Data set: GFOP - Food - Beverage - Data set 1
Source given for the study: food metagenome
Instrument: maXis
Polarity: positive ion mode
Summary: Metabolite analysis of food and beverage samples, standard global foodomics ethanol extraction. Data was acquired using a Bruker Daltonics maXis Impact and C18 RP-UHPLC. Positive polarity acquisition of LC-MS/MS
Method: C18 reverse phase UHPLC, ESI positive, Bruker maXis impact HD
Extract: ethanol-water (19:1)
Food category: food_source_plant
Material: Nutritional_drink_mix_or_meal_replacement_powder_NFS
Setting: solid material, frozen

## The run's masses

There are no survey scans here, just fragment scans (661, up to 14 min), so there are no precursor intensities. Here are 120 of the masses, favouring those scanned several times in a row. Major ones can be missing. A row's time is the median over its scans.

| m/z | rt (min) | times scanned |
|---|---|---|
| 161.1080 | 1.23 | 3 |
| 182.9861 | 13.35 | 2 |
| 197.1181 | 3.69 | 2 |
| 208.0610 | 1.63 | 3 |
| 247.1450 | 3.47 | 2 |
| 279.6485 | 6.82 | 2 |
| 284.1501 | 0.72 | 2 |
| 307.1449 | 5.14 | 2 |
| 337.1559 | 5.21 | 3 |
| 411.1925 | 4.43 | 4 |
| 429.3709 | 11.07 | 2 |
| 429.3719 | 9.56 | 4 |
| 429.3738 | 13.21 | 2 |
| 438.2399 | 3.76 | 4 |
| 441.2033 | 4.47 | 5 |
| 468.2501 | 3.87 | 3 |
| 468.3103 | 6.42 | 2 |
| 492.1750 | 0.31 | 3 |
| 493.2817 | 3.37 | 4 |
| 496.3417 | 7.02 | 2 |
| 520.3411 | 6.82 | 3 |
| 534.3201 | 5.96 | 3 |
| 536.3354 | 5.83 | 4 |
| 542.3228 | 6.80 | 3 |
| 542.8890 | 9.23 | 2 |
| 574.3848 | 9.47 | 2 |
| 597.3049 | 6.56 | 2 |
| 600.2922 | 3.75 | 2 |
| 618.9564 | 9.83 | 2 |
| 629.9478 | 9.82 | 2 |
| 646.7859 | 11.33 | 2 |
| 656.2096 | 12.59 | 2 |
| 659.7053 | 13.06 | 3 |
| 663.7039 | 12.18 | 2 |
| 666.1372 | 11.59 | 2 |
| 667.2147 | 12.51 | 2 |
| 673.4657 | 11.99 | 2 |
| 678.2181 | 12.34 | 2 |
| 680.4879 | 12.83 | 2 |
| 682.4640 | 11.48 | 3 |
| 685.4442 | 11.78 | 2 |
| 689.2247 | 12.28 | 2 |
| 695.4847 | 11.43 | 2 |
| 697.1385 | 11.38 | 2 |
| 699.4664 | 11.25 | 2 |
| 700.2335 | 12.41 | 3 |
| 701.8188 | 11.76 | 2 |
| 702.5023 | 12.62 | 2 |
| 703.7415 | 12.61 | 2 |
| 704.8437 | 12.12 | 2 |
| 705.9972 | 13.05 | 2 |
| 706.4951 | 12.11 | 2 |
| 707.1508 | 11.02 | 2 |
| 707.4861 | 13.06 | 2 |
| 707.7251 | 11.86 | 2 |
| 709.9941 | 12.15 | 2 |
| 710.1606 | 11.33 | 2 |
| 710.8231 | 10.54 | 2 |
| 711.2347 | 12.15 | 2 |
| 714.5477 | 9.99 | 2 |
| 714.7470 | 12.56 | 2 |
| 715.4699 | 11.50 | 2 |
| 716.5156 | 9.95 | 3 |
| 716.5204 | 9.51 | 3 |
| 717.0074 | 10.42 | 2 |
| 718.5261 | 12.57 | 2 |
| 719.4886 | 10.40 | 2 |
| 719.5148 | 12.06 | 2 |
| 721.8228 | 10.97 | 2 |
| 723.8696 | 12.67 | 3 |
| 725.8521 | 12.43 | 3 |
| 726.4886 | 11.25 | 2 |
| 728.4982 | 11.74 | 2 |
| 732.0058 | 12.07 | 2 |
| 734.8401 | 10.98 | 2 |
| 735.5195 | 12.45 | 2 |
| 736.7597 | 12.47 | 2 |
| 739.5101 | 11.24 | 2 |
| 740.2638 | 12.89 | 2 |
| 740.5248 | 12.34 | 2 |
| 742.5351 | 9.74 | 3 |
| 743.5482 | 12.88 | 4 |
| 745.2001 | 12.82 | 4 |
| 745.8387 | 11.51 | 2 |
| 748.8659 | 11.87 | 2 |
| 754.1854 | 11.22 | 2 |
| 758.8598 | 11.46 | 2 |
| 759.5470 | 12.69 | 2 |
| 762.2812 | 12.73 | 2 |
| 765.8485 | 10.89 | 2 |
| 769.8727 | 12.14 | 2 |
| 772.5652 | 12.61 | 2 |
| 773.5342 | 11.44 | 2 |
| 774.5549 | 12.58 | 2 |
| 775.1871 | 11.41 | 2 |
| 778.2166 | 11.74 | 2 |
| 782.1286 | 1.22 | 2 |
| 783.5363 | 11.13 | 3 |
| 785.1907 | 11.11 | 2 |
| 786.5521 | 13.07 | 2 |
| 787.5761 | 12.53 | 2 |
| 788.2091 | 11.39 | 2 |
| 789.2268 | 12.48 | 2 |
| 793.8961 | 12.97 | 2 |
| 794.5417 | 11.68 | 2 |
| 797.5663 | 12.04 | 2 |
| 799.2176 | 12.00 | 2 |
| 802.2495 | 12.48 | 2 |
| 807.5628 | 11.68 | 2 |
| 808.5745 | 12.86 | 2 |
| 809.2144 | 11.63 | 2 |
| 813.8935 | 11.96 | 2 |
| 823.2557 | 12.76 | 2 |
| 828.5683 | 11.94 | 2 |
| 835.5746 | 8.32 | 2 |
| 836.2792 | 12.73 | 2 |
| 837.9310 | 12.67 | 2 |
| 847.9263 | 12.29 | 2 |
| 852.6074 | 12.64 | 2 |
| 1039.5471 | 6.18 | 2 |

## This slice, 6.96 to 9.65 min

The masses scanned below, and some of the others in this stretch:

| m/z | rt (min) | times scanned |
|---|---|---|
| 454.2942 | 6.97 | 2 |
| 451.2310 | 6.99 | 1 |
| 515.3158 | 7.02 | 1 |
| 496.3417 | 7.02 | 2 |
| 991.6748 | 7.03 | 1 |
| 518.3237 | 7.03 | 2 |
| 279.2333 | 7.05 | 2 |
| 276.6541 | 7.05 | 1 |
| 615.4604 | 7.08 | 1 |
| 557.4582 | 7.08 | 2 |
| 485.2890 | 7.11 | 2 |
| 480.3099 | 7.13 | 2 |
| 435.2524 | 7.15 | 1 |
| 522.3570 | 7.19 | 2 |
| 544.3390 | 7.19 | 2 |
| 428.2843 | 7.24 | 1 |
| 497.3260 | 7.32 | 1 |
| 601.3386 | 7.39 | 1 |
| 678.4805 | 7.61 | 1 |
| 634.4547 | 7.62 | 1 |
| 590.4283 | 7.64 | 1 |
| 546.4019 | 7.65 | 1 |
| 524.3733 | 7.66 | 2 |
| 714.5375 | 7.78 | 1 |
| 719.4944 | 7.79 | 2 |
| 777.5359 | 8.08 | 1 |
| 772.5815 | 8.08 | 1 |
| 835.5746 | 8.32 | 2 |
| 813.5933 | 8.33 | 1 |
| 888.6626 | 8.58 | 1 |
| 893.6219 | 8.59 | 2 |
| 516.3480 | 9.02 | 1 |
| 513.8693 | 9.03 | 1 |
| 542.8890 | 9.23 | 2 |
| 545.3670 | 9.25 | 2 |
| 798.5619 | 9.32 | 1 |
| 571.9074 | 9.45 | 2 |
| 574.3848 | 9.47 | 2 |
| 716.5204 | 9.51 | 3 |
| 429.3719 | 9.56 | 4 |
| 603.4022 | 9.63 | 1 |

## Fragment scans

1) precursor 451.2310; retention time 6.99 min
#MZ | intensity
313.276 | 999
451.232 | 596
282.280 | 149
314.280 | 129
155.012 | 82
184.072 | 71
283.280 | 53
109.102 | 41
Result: Composition C22H36NaO8+; not identified further. This ion alone may not settle the call. Some main peaks are unassigned, so the spectrum may be mixed.

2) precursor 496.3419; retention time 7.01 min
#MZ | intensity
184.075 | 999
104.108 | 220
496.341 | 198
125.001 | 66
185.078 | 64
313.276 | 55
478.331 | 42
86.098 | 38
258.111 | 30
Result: Assigned product ions: 313.276 C19H37O3+, 184.075 C5H15NO4P+, 125.001 C2H6O4P+, 104.108 C5H14NO+. Level 3: LPC 16:0 | C24H50NO7P | [M+H]+.

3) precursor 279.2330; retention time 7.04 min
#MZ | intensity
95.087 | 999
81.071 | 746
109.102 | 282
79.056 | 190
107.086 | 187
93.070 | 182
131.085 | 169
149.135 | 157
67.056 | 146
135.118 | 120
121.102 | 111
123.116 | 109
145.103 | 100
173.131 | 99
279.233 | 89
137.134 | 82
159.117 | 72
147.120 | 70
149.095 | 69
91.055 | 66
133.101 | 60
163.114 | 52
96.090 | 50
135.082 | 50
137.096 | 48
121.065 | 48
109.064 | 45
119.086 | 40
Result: Peaks explained: 109.102 C8H13+, 107.086 C8H11+, 95.087 C7H11+, 81.071 C6H9+. Likely the lipid FA 18:3 (C18H30O2, [M+H]+). Estimated probability 0.81.

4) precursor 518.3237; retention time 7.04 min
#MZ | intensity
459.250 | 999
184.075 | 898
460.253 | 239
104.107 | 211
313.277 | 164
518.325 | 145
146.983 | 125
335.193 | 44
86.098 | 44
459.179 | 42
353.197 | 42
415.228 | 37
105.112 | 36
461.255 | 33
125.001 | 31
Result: Appears at about the same time as scan 2, and together they fit one molecule, C24H50NO7P, as [M+H]+ there and [M+Na]+ here. Neutral losses: C3H9N to 459.250. Assigned product ions: 459.250 C21H41NaO7P+, 104.107 C5H14NO+. Tentatively the lipid LPC 16:0 (C24H50NO7P, [M+Na]+). Estimated probability 0.65.

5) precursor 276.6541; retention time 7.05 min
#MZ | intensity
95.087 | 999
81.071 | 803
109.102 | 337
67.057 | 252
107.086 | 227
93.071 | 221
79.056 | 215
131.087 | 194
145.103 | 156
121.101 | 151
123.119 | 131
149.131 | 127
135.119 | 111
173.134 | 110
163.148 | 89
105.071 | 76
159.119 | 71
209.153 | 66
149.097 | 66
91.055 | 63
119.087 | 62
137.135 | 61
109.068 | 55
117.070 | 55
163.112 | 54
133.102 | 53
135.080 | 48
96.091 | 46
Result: Unassigned.

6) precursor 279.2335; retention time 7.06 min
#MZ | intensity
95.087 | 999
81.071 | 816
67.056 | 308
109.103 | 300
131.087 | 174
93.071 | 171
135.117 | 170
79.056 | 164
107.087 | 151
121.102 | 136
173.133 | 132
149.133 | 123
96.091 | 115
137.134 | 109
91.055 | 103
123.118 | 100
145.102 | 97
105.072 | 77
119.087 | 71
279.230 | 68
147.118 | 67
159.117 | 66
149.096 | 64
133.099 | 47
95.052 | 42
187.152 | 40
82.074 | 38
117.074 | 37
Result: Composition C18H31O2+; not identified further. A better scan would help confirm this. Estimated probability 0.98.

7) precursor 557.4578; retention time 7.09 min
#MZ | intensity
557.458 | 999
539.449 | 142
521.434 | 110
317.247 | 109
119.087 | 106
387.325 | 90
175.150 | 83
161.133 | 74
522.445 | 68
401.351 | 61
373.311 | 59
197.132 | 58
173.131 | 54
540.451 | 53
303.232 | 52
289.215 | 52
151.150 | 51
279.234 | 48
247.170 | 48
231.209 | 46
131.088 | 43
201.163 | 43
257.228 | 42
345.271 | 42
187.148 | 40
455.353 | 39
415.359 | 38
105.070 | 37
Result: Appears at about the same time as scan 3, and together they fit one molecule, C18H30O2, as [M+H]+ there and [2M+H]+ here. So this ion is probably C36H61O4+.

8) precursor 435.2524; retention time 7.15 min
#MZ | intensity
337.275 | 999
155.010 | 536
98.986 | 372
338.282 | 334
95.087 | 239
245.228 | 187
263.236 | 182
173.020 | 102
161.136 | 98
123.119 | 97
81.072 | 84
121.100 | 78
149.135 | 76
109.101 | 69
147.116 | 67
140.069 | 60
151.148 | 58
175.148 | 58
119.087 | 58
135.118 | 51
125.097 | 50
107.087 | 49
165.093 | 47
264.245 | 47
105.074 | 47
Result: Neutral losses: H3PO4 to 337.275. Tentatively the lipid LPA 18:2 (C21H39O7P, [M+H]+). A better scan would help confirm this. Estimated probability 0.60.

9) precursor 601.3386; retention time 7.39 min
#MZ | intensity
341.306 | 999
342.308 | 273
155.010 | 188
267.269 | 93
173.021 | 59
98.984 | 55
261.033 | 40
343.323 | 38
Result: Likely the lipid LPI 18:0 (C27H53O12P, [M+H]+). Estimated probability 0.78.

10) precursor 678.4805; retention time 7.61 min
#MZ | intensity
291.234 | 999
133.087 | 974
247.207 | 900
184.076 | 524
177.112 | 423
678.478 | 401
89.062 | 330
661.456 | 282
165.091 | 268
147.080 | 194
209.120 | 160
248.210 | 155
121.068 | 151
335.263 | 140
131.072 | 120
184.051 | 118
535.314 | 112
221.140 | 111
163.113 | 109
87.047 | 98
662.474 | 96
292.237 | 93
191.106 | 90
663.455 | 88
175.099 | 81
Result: Neutral losses: NH3 to 661.456. Fragments with one fitting formula: 163.113 C11H15O+, 133.087 C6H13O3+. Often a marker: 133.087 (polyethylene glycol unit); isomers are possible. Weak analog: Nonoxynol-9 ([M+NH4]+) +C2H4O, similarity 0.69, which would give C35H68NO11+.

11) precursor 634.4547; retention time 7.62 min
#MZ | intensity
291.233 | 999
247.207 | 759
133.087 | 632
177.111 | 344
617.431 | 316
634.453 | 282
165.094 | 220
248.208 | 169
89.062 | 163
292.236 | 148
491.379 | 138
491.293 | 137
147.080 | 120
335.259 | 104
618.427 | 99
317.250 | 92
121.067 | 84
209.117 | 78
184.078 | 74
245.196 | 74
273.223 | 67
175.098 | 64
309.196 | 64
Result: Neutral losses: NH3 to 617.431. [M+NH4]+ of C33H60O10; best candidate, uncertain: Nonoxynol-9, CCCCCCCCCc1ccc(OCCOCCOCCOCCOCCOCCOCCOCCOCCO)cc1. Estimated probability 0.53.
Candidates for C33H60O10 [M+NH4]+, with the chance of each:
  0.53 Nonoxynol-9, CCCCCCCCCc1ccc(OCCOCCOCCOCCOCCOCCOCCOCCOCCO)cc1
  0.07 CCC(C)CCC(CC)c1ccc(OCCOCCOCCOCCOCCOCCOCCOCCOCCO)cc1
  0.06 CCC(C)CC(C)(CC)c1ccc(OCCOCCOCCOCCOCCOCCOCCOCCOCCO)cc1
  0.05 CCCCCCC(C)(C)c1ccc(OCCOCCOCCOCCOCCOCCOCCOCCOCCO)cc1
  0.29 other

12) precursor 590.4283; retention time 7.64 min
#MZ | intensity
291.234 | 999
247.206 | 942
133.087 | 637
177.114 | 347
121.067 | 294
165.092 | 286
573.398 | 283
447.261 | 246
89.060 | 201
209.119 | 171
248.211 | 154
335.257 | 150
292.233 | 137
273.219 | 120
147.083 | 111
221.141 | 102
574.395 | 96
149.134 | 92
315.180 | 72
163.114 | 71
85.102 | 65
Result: [M+NH4]+ of C31H56O9; a weak lead is CCCCCCCCCc1ccc(OCCOCCOCCOCCOCCOCCOCCOCCO)cc1 or something close to it. Estimated probability 0.52. Class: Benzene and substituted derivatives.
Candidates for C31H56O9 [M+NH4]+, with the chance of each:
  0.19 CCCCCCC(C)(C)c1ccc(OCCOCCOCCOCCOCCOCCOCCOCCO)cc1
  0.19 CCCCCCCCCc1ccc(OCCOCCOCCOCCOCCOCCOCCOCCO)cc1
  0.62 other

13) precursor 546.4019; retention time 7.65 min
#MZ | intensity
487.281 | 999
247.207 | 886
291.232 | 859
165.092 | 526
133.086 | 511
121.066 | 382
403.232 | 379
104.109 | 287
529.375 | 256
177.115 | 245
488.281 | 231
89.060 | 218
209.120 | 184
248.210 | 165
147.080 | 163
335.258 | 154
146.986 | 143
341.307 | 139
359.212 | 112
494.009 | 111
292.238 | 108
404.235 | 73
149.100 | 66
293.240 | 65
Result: Neutral losses: NH3 to 529.375. Composition C29H56NO8+; not identified further. Estimated probability 0.95.

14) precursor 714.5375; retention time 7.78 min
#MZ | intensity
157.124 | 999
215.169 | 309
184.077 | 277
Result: Best ion formula, uncertain: C36H76NO12+. This ion alone may not settle the call. Some main peaks are unassigned, so the spectrum may be mixed.

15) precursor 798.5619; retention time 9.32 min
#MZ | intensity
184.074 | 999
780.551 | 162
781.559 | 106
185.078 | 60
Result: Neutral losses: H2O to 780.551. Likely the lipid PC 36:4;O (C44H80NO9P, [M+H]+). A better scan would help confirm this. Estimated probability 0.83.

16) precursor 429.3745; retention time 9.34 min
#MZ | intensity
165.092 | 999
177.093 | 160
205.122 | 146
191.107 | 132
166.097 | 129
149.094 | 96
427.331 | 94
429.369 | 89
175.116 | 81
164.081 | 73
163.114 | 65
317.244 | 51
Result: Composition C29H49O2+; not identified further. A better scan would help confirm this. Estimated probability 0.94.

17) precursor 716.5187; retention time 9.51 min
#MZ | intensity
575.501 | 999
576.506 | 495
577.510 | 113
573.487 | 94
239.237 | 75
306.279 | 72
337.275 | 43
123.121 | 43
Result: Neutral losses: C2H8NO4P to 575.501. Best ion formula, uncertain: C39H73NO8P+. What was isolated is the M+2 isotope of that ion. Estimated probability 0.67.

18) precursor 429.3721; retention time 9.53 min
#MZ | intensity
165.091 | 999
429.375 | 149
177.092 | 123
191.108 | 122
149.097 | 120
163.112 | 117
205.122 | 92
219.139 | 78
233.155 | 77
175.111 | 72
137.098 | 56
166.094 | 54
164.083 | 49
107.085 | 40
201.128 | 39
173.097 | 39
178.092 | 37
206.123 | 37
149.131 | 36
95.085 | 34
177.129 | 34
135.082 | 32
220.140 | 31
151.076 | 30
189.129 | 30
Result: Likely formula C29H48O2 ([M+H]+, ion C29H49O2+).

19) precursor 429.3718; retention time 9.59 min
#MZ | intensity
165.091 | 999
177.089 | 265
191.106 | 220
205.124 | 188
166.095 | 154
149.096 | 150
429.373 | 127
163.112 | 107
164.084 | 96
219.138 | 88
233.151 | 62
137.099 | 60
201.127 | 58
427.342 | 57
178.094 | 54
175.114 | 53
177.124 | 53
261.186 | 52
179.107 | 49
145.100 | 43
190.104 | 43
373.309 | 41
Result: Composition C29H49O2+; not identified further. Estimated probability 0.92. Class: Prenol lipids. A better scan would help confirm this.

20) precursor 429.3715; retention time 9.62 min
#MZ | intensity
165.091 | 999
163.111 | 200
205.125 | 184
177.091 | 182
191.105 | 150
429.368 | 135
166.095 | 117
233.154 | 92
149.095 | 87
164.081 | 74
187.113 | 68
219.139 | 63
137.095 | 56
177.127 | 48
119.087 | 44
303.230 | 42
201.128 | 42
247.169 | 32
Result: Best ion formula, uncertain: C29H49O2+. A better scan would help confirm this.

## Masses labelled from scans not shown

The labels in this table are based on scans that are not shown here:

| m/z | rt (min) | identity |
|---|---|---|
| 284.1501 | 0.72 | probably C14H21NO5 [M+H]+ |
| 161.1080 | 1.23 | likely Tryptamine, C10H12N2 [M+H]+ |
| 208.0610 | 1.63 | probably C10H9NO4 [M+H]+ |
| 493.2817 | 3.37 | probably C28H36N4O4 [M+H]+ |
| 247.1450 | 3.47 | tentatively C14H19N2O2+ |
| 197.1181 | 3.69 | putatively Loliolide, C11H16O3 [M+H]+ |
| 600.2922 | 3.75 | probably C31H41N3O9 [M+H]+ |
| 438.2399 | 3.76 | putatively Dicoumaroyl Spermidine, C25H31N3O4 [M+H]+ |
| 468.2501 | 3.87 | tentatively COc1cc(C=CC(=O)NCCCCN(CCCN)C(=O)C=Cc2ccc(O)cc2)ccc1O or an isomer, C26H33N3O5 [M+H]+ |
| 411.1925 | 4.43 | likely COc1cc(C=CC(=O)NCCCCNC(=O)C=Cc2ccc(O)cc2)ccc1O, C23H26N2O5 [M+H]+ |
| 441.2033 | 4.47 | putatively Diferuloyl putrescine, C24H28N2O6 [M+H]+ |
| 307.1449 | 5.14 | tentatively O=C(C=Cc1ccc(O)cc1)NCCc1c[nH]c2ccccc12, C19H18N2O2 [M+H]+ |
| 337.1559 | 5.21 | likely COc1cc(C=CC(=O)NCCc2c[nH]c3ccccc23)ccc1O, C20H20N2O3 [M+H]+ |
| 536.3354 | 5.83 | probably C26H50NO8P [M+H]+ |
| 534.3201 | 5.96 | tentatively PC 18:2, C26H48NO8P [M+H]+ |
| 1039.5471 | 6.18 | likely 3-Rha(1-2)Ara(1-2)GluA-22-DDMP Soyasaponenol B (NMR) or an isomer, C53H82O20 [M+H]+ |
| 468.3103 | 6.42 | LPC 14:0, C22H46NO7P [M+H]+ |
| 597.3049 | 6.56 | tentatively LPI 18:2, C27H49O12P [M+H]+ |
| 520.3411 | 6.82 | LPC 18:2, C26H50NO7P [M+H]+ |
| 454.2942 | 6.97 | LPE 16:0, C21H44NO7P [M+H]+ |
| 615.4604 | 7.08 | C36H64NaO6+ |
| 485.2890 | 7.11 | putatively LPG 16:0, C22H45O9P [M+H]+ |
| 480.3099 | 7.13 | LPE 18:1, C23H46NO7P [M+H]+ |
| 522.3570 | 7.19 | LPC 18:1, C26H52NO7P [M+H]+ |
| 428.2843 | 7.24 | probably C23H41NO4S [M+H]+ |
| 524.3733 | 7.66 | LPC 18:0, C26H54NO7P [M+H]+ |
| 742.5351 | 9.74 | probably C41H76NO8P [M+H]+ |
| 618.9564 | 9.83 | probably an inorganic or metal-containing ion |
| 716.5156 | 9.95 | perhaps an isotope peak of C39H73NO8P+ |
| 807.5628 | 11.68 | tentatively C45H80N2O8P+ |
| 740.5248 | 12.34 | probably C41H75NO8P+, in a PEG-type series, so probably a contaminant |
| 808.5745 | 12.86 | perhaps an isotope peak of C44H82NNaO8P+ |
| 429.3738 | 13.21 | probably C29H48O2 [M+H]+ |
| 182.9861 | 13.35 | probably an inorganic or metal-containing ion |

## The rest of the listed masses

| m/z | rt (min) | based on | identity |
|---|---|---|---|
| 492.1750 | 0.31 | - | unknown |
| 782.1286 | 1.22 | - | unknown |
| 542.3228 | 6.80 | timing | probably [M+Na]+ of the molecule that gives 520.3411 (LPC 18:2) |
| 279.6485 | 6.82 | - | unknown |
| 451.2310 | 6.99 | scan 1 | probably C22H36NaO8+ (the spectrum may be mixed) |
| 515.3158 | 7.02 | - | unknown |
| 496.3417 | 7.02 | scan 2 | LPC 16:0, C24H50NO7P [M+H]+ |
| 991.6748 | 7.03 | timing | probably [2M+H]+ of the molecule that gives 496.3417 (LPC 16:0) |
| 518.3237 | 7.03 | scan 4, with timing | probably [M+Na]+ of the molecule that gives 496.3417 (LPC 16:0) |
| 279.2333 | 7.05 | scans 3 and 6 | likely FA 18:3, C18H30O2 [M+H]+ |
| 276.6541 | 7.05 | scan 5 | unknown |
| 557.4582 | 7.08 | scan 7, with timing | probably [2M+H]+ of the molecule that gives 279.2333 (likely FA 18:3) |
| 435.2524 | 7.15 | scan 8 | tentatively LPA 18:2, C21H39O7P [M+H]+ |
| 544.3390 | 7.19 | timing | probably [M+Na]+ of the molecule that gives 522.3570 (LPC 18:1) |
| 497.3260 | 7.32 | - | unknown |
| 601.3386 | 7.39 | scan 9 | likely LPI 18:0, C27H53O12P [M+H]+ |
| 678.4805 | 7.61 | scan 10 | unknown |
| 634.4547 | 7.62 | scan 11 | tentatively Nonoxynol-9, C33H60O10 [M+NH4]+, usually a lab contaminant |
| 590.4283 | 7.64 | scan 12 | tentatively CCCCCCCCCc1ccc(OCCOCCOCCOCCOCCOCCOCCOCCO)cc1 or an isomer, C31H56O9 [M+NH4]+, usually a lab contaminant |
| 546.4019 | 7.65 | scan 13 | C29H56NO8+ |
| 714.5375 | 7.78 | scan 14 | tentatively C36H76NO12+ (the spectrum may be mixed) |
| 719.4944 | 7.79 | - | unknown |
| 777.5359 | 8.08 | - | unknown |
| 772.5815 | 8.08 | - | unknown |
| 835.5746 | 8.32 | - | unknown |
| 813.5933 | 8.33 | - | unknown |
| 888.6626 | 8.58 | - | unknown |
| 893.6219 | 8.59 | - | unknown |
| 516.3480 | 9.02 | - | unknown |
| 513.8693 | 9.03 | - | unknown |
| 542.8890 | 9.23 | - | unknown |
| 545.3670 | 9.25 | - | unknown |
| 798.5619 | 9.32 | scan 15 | likely PC 36:4;O, C44H80NO9P [M+H]+ |
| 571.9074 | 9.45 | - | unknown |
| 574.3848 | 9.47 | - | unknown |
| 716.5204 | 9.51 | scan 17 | perhaps an isotope peak of C39H73NO8P+ |
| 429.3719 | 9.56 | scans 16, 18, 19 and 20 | probably C29H48O2 [M+H]+ |
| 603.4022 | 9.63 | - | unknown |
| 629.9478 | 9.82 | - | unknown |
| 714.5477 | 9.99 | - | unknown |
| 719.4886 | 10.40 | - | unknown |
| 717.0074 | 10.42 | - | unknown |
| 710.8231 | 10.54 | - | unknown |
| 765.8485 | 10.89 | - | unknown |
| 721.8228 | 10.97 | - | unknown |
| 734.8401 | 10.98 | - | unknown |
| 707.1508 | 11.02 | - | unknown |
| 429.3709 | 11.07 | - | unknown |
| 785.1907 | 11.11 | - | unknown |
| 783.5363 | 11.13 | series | likely an ethoxylated polymer, in a series with steps of C2H4O |
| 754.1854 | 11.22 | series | likely an ethoxylated polymer, in a series with steps of C2H4O |
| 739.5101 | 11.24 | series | likely an ethoxylated polymer, in a series with steps of C2H4O |
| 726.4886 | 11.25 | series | likely an ethoxylated polymer, in a series with steps of C2H4O |
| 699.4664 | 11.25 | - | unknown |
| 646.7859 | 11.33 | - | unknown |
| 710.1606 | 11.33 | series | likely an ethoxylated polymer, in a series with steps of C2H4O |
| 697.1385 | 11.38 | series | likely an ethoxylated polymer, in a series with steps of C2H4O |
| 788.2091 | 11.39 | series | likely an ethoxylated polymer, in a series with steps of C2H4O |
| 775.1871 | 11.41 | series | likely an ethoxylated polymer, in a series with steps of C2H4O |
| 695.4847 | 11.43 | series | likely an ethoxylated polymer, in a series with steps of C2H4O |
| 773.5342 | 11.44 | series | likely an ethoxylated polymer, in a series with steps of C2H4O |
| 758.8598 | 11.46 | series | likely an ethoxylated polymer, in a series with steps of C2H4O |
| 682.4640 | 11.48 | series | likely an ethoxylated polymer, in a series with steps of C2H4O |
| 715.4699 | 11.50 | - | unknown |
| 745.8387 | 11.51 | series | likely an ethoxylated polymer, in a series with steps of C2H4O |
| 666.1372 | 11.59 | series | likely an ethoxylated polymer, in a series with steps of C2H4O |
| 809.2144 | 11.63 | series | likely an ethoxylated polymer, in a series with steps of C2H4O |
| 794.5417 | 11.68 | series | likely an ethoxylated polymer, in a series with steps of C2H4O |
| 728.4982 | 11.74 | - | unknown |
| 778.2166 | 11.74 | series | likely an ethoxylated polymer, in a series with steps of C2H4O |
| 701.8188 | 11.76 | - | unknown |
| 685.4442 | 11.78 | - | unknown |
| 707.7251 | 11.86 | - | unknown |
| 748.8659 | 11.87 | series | likely an ethoxylated polymer, in a series with steps of C2H4O |
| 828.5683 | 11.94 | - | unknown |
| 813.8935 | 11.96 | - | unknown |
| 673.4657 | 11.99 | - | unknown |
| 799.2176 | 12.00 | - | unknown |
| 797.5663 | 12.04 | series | likely an ethoxylated polymer, in a series with steps of C2H4O |
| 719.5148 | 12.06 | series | likely an ethoxylated polymer, in a series with steps of C2H4O |
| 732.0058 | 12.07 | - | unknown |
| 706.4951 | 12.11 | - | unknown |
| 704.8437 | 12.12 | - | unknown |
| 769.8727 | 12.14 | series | likely an ethoxylated polymer, in a series with steps of C2H4O |
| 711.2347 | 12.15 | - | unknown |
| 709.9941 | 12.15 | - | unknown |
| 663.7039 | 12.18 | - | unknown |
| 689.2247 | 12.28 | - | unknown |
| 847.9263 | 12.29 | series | likely an ethoxylated polymer, in a series with steps of C2H4O |
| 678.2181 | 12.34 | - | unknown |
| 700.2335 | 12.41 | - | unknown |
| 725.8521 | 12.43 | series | likely an ethoxylated polymer, in a series with steps of C2H4O |
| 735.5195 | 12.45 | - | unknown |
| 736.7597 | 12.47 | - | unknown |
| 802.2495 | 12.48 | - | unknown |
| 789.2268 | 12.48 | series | likely an ethoxylated polymer, in a series with steps of C2H4O |
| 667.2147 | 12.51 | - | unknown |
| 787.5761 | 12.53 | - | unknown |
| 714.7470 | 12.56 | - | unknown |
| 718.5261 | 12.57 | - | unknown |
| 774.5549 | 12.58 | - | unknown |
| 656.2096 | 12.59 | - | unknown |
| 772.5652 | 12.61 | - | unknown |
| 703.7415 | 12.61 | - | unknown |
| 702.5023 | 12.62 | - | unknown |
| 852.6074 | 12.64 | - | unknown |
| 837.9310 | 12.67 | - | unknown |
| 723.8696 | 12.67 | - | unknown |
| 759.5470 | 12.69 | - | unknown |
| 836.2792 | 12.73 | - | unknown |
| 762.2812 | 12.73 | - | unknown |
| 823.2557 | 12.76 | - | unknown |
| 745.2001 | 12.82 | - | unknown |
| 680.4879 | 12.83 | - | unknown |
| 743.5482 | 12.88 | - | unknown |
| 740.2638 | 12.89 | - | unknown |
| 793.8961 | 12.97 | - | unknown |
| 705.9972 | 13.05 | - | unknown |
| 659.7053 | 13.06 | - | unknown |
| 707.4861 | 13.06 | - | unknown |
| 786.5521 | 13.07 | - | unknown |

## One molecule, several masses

- At 6.82 min, 2 masses probably come from one molecule, LPC 18:2 (C26H50NO7P): 520.3411 [M+H]+ and 542.3228 [M+Na]+.
- At 7.02 min, 3 masses probably come from one molecule, LPC 16:0 (C24H50NO7P): 496.3417 [M+H]+, 518.3237 [M+Na]+ and 991.6748 [2M+H]+.
- At 7.05 min, 2 masses probably come from one molecule, likely FA 18:3 (C18H30O2): 279.2333 [M+H]+ and 557.4582 [2M+H]+.
- At 7.19 min, 2 masses probably come from one molecule, LPC 18:1 (C26H52NO7P): 522.3570 [M+H]+ and 544.3390 [M+Na]+.